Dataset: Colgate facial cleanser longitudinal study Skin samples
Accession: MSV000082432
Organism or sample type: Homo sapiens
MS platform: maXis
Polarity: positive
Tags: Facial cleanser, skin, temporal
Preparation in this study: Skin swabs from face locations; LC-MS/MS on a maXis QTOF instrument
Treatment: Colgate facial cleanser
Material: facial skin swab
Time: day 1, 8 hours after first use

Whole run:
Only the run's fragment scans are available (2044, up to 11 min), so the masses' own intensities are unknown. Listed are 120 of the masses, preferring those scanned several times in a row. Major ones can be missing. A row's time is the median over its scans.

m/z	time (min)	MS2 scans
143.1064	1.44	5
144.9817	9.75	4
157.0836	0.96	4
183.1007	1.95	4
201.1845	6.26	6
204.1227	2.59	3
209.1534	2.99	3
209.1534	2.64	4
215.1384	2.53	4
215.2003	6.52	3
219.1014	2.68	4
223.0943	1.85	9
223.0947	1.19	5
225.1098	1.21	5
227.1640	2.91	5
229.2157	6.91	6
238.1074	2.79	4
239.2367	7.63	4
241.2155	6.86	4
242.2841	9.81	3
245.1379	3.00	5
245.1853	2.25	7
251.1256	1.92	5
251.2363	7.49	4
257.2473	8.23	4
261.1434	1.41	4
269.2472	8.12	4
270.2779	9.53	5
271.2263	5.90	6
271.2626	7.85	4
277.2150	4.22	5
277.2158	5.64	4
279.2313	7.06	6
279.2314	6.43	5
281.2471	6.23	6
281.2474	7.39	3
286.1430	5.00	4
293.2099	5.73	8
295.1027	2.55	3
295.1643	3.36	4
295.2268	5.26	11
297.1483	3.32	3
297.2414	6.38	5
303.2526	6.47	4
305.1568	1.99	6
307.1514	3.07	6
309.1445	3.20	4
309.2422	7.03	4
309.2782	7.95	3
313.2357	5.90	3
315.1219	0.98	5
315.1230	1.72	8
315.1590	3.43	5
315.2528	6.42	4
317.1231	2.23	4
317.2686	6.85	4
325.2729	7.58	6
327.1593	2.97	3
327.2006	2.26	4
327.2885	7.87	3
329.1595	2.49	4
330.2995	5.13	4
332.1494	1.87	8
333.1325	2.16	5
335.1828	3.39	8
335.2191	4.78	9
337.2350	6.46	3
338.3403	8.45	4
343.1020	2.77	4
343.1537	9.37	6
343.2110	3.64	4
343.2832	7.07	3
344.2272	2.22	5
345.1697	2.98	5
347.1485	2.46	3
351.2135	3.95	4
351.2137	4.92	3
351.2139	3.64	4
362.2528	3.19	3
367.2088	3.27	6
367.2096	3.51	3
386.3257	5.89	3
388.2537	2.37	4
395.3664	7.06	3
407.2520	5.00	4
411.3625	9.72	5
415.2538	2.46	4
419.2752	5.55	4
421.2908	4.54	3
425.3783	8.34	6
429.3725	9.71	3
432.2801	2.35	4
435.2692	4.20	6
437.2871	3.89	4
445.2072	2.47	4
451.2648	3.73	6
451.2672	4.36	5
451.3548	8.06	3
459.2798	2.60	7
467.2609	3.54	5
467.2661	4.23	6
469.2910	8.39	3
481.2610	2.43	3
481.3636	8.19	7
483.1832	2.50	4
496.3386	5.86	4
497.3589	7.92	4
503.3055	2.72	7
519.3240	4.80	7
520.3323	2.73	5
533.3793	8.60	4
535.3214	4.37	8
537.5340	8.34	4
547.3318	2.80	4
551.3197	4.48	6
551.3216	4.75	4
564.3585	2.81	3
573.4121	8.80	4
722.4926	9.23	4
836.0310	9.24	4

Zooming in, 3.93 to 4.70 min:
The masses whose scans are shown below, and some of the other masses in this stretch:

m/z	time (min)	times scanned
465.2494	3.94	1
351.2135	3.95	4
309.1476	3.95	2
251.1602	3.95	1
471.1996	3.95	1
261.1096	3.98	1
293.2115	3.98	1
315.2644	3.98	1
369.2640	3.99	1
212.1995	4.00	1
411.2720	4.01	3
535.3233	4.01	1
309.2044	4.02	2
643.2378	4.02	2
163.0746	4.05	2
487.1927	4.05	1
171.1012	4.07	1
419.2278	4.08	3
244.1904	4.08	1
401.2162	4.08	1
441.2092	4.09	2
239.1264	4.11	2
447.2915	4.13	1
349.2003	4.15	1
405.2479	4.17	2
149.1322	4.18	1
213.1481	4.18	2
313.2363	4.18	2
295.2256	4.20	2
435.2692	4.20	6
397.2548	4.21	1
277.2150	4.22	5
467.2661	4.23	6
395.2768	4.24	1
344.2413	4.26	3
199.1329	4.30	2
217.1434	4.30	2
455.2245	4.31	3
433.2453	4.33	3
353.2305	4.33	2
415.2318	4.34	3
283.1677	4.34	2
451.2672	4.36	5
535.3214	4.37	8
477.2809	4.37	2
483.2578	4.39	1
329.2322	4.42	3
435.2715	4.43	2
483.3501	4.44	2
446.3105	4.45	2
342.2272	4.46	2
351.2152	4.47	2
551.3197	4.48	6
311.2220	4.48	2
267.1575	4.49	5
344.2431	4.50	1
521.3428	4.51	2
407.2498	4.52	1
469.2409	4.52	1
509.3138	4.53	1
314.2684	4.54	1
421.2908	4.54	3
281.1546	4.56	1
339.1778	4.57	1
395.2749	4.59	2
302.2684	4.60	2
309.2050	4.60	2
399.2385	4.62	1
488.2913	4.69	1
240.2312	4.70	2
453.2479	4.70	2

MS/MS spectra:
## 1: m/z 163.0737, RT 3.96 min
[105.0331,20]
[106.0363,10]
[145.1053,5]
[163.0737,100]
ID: [M+H]+ of C10H10O2; best candidate, uncertain: Benzoylacetone, CC(=O)CC(=O)c1ccccc1. (p = 0.54).
Assigned peaks:
- 105.0331 C7H5O+ (C3H6O lost)
- 163.0737 C10H11O2+ (precursor)
Structure candidates for C10H10O2 [M+H]+, most likely first:
- Benzoylacetone, CC(=O)CC(=O)c1ccccc1: 0.54
- Allyl benzoate, C=CCOC(=O)c1ccccc1: 0.10
- other: 0.36

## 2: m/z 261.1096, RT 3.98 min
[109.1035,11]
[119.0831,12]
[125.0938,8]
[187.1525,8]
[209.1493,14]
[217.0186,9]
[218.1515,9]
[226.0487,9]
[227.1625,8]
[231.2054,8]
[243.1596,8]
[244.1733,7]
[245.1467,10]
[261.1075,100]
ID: Best ion formula, uncertain: C13H18NaO4+. This scan alone may not settle the call.

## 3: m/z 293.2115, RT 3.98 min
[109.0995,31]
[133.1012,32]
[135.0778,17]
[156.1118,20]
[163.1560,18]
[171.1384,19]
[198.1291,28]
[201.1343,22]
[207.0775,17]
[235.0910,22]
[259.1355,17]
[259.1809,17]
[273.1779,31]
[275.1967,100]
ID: Small ions: 163.1560 C6H19N4O+, 133.1012 C10H13+.

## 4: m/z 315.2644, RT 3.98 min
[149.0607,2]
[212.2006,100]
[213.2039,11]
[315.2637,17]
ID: [M+H]+ of C17H34N2O3; best candidate, uncertain: 2-[3-(decanoylamino)propyl-dimethylazaniumyl]acetate, CCCCCCCCCC(=O)NCCC[N+](C)(C)CC(=O)[O-]. (p = 0.53).
Assigned peaks:
- 212.2006 C13H26NO+ (C4H9NO2 lost)
- 315.2637 C17H35N2O3+ (precursor)
Structure candidates for C17H34N2O3 [M+H]+, most likely first:
- 2-[3-(decanoylamino)propyl-dimethylazaniumyl]acetate, CCCCCCCCCC(=O)NCCC[N+](C)(C)CC(=O)[O-]: 0.53
- other: 0.47

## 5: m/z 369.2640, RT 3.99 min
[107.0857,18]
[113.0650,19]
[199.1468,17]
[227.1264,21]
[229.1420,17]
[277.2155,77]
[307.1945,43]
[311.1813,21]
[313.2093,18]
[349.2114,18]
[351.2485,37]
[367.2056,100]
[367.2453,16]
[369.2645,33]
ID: Best ion formula, uncertain: C21H37O5+. This scan alone may not settle the call. Much of the strong signal is not assigned to this ion.

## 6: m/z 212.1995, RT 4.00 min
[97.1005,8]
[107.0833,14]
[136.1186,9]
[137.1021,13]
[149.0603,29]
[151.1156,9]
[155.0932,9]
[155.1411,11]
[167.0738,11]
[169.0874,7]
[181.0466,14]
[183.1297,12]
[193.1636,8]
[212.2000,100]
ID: Best ion formula, uncertain: C13H26NO+. This scan alone may not settle the call.

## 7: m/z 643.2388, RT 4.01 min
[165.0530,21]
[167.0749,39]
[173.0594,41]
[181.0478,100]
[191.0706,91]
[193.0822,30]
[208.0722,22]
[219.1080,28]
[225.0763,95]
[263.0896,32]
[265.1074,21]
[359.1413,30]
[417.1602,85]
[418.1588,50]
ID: Ion formula C33H39O13+; adduct and structure open. (p = 0.90).
Assigned peaks:
- 165.0530 C9H9O3+
- 173.0594 C11H9O2+
- 181.0478 C9H9O4+
- 191.0706 C11H11O3+
- 225.0763 C11H13O5+
- 263.0896 C14H15O5+
- 265.1074 C14H17O5+
- 417.1602 C15H29O13+

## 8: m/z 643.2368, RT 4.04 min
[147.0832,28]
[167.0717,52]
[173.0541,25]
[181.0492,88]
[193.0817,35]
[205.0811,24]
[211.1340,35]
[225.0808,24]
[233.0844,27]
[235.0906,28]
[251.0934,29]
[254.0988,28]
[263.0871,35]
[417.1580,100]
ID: Best ion formula, uncertain: C33H39O13+. This scan alone may not settle the call.

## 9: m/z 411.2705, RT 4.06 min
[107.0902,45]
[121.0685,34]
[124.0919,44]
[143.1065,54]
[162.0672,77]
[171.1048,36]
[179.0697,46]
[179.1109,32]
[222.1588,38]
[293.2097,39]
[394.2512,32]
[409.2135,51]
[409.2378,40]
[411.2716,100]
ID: Best ion formula, uncertain: C23H39O6+. This scan alone may not settle the call. Much of the strong signal is not assigned to this ion.

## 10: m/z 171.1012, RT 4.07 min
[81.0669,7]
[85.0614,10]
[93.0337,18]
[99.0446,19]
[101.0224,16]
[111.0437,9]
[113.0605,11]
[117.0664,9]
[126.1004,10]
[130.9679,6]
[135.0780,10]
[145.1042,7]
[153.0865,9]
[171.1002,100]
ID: Likely formula C9H14O3 ([M+H]+, ion C9H15O3+). (p = 0.73).
Assigned peaks:
- 93.0337 C6H5O+
- 99.0446 C5H7O2+ (C4H8O lost)
- 101.0224 C4H5O3+ (C5H10 lost)
- 111.0437 C6H7O2+ (C3H8O lost)
- 113.0605 C6H9O2+ (C3H6O lost)
- 171.1002 C9H15O3+ (precursor)
Structure candidates for C9H14O3 [M+H]+, most likely first:
- 1,7-dioxaspiro[5.5]undec-2-en-5-ol, OC1CC=COC12CCCCO2: 0.17
- spiro[3,7-dioxabicyclo[4.1.0]heptane-2,2'-oxane], C1CCC2(OC1)OCCC1OC12: 0.09
- 2-(hydroxymethyl)-3,6,7,8-tetrahydro-2H-oxonin-9-one, O=C1CCCC=CCC(CO)O1: 0.06
- other: 0.68

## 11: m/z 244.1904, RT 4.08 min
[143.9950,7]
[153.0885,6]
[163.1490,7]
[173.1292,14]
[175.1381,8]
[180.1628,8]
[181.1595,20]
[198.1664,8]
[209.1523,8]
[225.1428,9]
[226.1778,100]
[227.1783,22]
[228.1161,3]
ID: Ion formula C13H26NO3+; adduct and structure open. This scan alone may not settle the call.

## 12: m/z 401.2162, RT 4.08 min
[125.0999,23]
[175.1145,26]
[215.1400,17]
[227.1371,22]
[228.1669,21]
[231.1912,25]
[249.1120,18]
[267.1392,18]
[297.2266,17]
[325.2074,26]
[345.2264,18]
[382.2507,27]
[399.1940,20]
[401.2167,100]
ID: Best ion formula, uncertain: C20H33O8+. This ion alone may not settle the call. Much of the strong signal is not assigned to this ion.

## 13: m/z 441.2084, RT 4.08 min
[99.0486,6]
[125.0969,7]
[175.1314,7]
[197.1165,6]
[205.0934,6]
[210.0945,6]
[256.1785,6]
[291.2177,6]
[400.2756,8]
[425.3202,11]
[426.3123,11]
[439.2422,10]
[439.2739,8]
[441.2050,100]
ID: Best ion formula, uncertain: C20H34NaO9+. This ion alone may not settle the call.

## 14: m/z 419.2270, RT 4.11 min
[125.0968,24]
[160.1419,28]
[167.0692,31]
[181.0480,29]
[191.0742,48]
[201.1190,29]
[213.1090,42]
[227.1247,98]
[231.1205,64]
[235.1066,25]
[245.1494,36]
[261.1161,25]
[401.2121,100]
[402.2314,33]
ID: Best ion formula, uncertain: C20H35O9+. This scan alone may not settle the call. Much of the strong signal is not assigned to this ion.

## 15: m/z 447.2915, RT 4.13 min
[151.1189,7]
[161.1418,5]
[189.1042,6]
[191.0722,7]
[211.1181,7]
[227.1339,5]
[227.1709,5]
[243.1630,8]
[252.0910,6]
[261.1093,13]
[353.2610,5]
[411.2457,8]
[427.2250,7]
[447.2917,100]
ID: Best ion formula, uncertain: C21H44NaO8+. This ion alone may not settle the call.

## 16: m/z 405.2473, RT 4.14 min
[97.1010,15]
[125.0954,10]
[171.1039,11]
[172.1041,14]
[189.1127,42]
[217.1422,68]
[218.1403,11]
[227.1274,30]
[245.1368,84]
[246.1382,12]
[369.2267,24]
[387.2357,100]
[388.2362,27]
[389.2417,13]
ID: Best ion formula, uncertain: C20H37O8+.
Assigned peaks:
- 97.1010 C7H13+
- 125.0954 C8H13O+
- 189.1127 C9H17O4+
- 217.1422 C11H21O4+ (C9H16O4 lost)
- 227.1274 C12H19O4+ (C8H18O4 lost)
- 245.1368 C12H21O5+ (C8H16O3 lost)
- 369.2267 C20H33O6+ (2 H2O lost)
- 387.2357 C20H35O7+ (H2O lost)

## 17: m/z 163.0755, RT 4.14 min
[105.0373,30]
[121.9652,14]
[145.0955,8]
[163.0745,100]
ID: Best ion formula, uncertain: C10H11O2+. Possibly formed in the source.

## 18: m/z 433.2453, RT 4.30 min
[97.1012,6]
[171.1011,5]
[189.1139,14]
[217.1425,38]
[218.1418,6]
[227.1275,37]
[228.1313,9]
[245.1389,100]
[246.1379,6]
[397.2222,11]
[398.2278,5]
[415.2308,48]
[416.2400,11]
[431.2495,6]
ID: Best ion formula, uncertain: C21H37O9+.
Assigned peaks:
- 97.1012 C7H13+
- 171.1011 C9H15O3+
- 217.1425 C11H21O4+
- 227.1275 C12H19O4+
- 245.1389 C12H21O5+ (C9H16O4 lost)
- 397.2222 C21H33O7+ (2 H2O lost)
- 415.2308 C21H35O8+ (H2O lost)

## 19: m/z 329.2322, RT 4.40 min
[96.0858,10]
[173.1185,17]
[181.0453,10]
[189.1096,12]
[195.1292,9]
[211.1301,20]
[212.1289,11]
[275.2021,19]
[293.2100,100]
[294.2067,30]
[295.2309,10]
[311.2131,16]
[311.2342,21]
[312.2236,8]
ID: Best ion formula, uncertain: C18H33O5+.

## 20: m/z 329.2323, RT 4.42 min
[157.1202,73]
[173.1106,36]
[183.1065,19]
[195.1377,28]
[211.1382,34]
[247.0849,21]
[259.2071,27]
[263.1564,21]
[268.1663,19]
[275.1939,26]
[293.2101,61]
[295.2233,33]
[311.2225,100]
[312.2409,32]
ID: Best ion formula, uncertain: C18H33O5+. Much of the strong signal is not assigned to this ion.

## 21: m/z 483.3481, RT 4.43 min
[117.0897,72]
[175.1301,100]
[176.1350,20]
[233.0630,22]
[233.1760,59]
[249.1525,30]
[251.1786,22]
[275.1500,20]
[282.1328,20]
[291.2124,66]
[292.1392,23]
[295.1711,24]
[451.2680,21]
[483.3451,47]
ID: Ion formula C24H51O9+; adduct and structure open. This scan alone may not settle the call. Much of the strong signal is not assigned to this ion.

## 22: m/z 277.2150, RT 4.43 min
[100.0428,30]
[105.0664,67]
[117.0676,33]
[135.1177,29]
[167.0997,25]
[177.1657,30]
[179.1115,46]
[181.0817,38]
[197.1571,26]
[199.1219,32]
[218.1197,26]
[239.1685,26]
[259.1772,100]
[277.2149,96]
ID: Best ion formula, uncertain: C18H29O2+. This scan alone may not settle the call. Much of the strong signal is not assigned to this ion.

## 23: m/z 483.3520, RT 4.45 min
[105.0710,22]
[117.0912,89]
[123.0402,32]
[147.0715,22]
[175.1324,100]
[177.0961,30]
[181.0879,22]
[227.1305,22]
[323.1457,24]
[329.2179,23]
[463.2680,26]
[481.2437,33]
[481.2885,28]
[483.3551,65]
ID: Ion formula C24H51O9+; adduct and structure open. This scan alone may not settle the call. Much of the strong signal is not assigned to this ion.

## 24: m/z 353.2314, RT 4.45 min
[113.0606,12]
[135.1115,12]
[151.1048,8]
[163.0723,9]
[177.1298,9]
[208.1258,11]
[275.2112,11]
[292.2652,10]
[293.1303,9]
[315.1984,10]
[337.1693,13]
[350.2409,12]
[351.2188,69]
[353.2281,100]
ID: Small ions: 135.1115 C5H15N2O2+, 113.0606 C6H9O2+.

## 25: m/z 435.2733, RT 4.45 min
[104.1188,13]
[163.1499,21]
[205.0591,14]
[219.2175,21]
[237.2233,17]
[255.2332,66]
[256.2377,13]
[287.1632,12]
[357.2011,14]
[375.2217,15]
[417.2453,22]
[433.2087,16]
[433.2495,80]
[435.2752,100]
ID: Best ion formula, uncertain: C25H39O6+. This scan alone may not settle the call.

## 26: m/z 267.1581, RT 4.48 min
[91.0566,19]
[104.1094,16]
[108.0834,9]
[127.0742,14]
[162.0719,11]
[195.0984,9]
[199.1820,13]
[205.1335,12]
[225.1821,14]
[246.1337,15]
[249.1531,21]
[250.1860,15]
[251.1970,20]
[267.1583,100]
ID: Best ion formula, uncertain: C15H23O4+. This scan alone may not settle the call. Much of the strong signal is not assigned to this ion.

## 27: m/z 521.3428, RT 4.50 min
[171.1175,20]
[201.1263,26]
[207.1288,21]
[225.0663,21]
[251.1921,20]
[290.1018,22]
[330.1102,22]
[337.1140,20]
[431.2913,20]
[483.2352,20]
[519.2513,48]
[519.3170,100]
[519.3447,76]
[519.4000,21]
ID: Small ions: 171.1175 C13H15+.

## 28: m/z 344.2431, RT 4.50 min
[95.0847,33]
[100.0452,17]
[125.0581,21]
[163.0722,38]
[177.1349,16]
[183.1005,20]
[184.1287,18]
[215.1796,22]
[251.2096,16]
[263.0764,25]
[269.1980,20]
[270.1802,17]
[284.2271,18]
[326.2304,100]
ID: Best ion formula, uncertain: C18H34NO5+.

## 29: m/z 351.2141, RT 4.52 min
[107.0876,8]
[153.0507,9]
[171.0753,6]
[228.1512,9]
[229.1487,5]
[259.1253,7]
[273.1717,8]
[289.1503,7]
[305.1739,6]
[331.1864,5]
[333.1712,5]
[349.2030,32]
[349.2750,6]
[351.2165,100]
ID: Best ion formula, uncertain: C20H31O5+. This scan alone may not settle the call.

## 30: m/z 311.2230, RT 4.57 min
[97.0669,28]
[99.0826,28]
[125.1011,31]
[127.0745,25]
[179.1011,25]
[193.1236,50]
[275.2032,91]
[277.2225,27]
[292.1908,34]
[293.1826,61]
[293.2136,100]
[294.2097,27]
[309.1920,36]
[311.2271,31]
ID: Ion formula C18H31O4+; adduct and structure open. This scan alone may not settle the call. Much of the strong signal is not assigned to this ion.

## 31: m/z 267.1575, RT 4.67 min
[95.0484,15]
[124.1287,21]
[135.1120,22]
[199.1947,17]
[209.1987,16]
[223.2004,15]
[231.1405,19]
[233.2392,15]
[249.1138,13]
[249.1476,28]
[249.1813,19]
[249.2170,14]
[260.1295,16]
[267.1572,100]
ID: Best ion formula, uncertain: C15H23O4+. This scan alone may not settle the call. Much of the strong signal is not assigned to this ion.

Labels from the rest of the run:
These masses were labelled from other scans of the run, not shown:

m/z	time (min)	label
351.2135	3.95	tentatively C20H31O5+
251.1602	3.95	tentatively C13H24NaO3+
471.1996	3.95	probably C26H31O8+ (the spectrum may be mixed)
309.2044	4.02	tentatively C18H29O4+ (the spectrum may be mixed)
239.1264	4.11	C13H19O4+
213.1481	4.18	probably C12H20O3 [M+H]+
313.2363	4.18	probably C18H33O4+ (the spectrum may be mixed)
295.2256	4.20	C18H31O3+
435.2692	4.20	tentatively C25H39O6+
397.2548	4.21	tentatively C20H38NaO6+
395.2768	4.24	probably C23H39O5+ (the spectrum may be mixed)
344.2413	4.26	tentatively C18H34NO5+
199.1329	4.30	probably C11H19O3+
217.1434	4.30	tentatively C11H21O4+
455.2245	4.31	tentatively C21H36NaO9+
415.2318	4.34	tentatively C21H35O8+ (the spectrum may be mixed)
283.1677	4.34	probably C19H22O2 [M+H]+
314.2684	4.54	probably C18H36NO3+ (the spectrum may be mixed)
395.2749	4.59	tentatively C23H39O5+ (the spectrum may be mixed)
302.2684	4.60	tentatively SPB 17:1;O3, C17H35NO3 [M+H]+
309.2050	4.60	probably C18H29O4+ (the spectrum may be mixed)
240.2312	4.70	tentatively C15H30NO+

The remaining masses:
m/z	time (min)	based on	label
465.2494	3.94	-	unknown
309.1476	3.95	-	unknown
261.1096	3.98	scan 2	tentatively C13H18NaO4+
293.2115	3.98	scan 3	unknown
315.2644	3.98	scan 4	tentatively 2-[3-(decanoylamino)propyl-dimethylazaniumyl]acetate, C17H34N2O3 [M+H]+, usually a lab contaminant
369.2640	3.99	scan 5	tentatively C21H37O5+ (the spectrum may be mixed)
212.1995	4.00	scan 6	tentatively C13H26NO+
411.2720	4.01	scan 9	tentatively C23H39O6+ (the spectrum may be mixed)
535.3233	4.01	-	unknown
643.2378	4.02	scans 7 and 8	C33H39O13+
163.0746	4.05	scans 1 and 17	tentatively Benzoylacetone, C10H10O2 [M+H]+
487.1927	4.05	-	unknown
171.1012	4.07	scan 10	probably C9H14O3 [M+H]+
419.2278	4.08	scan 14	tentatively C20H35O9+ (the spectrum may be mixed)
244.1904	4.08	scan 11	probably C13H26NO3+
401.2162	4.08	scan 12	tentatively C20H33O8+ (the spectrum may be mixed)
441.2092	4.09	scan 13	tentatively C20H34NaO9+
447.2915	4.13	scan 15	tentatively C21H44NaO8+
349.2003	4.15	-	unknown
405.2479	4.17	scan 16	tentatively C20H37O8+
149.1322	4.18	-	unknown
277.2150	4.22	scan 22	tentatively C18H29O2+ (the spectrum may be mixed)
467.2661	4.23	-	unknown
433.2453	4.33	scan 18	tentatively C21H37O9+
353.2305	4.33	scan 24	unknown
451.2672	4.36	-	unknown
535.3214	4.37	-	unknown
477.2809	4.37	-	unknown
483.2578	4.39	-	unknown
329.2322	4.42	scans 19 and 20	tentatively C18H33O5+
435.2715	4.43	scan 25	tentatively C25H39O6+
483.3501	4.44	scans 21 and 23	probably C24H51O9+ (the spectrum may be mixed)
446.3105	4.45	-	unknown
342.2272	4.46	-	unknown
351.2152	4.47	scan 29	tentatively C20H31O5+
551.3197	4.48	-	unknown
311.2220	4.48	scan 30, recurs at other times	probably C18H31O4+ (the spectrum may be mixed) (perhaps background, or a peak's tail)
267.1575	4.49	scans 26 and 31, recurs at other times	tentatively C15H23O4+ (the spectrum may be mixed) (perhaps background, or a peak's tail)
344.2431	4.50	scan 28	tentatively C18H34NO5+
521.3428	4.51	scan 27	unknown
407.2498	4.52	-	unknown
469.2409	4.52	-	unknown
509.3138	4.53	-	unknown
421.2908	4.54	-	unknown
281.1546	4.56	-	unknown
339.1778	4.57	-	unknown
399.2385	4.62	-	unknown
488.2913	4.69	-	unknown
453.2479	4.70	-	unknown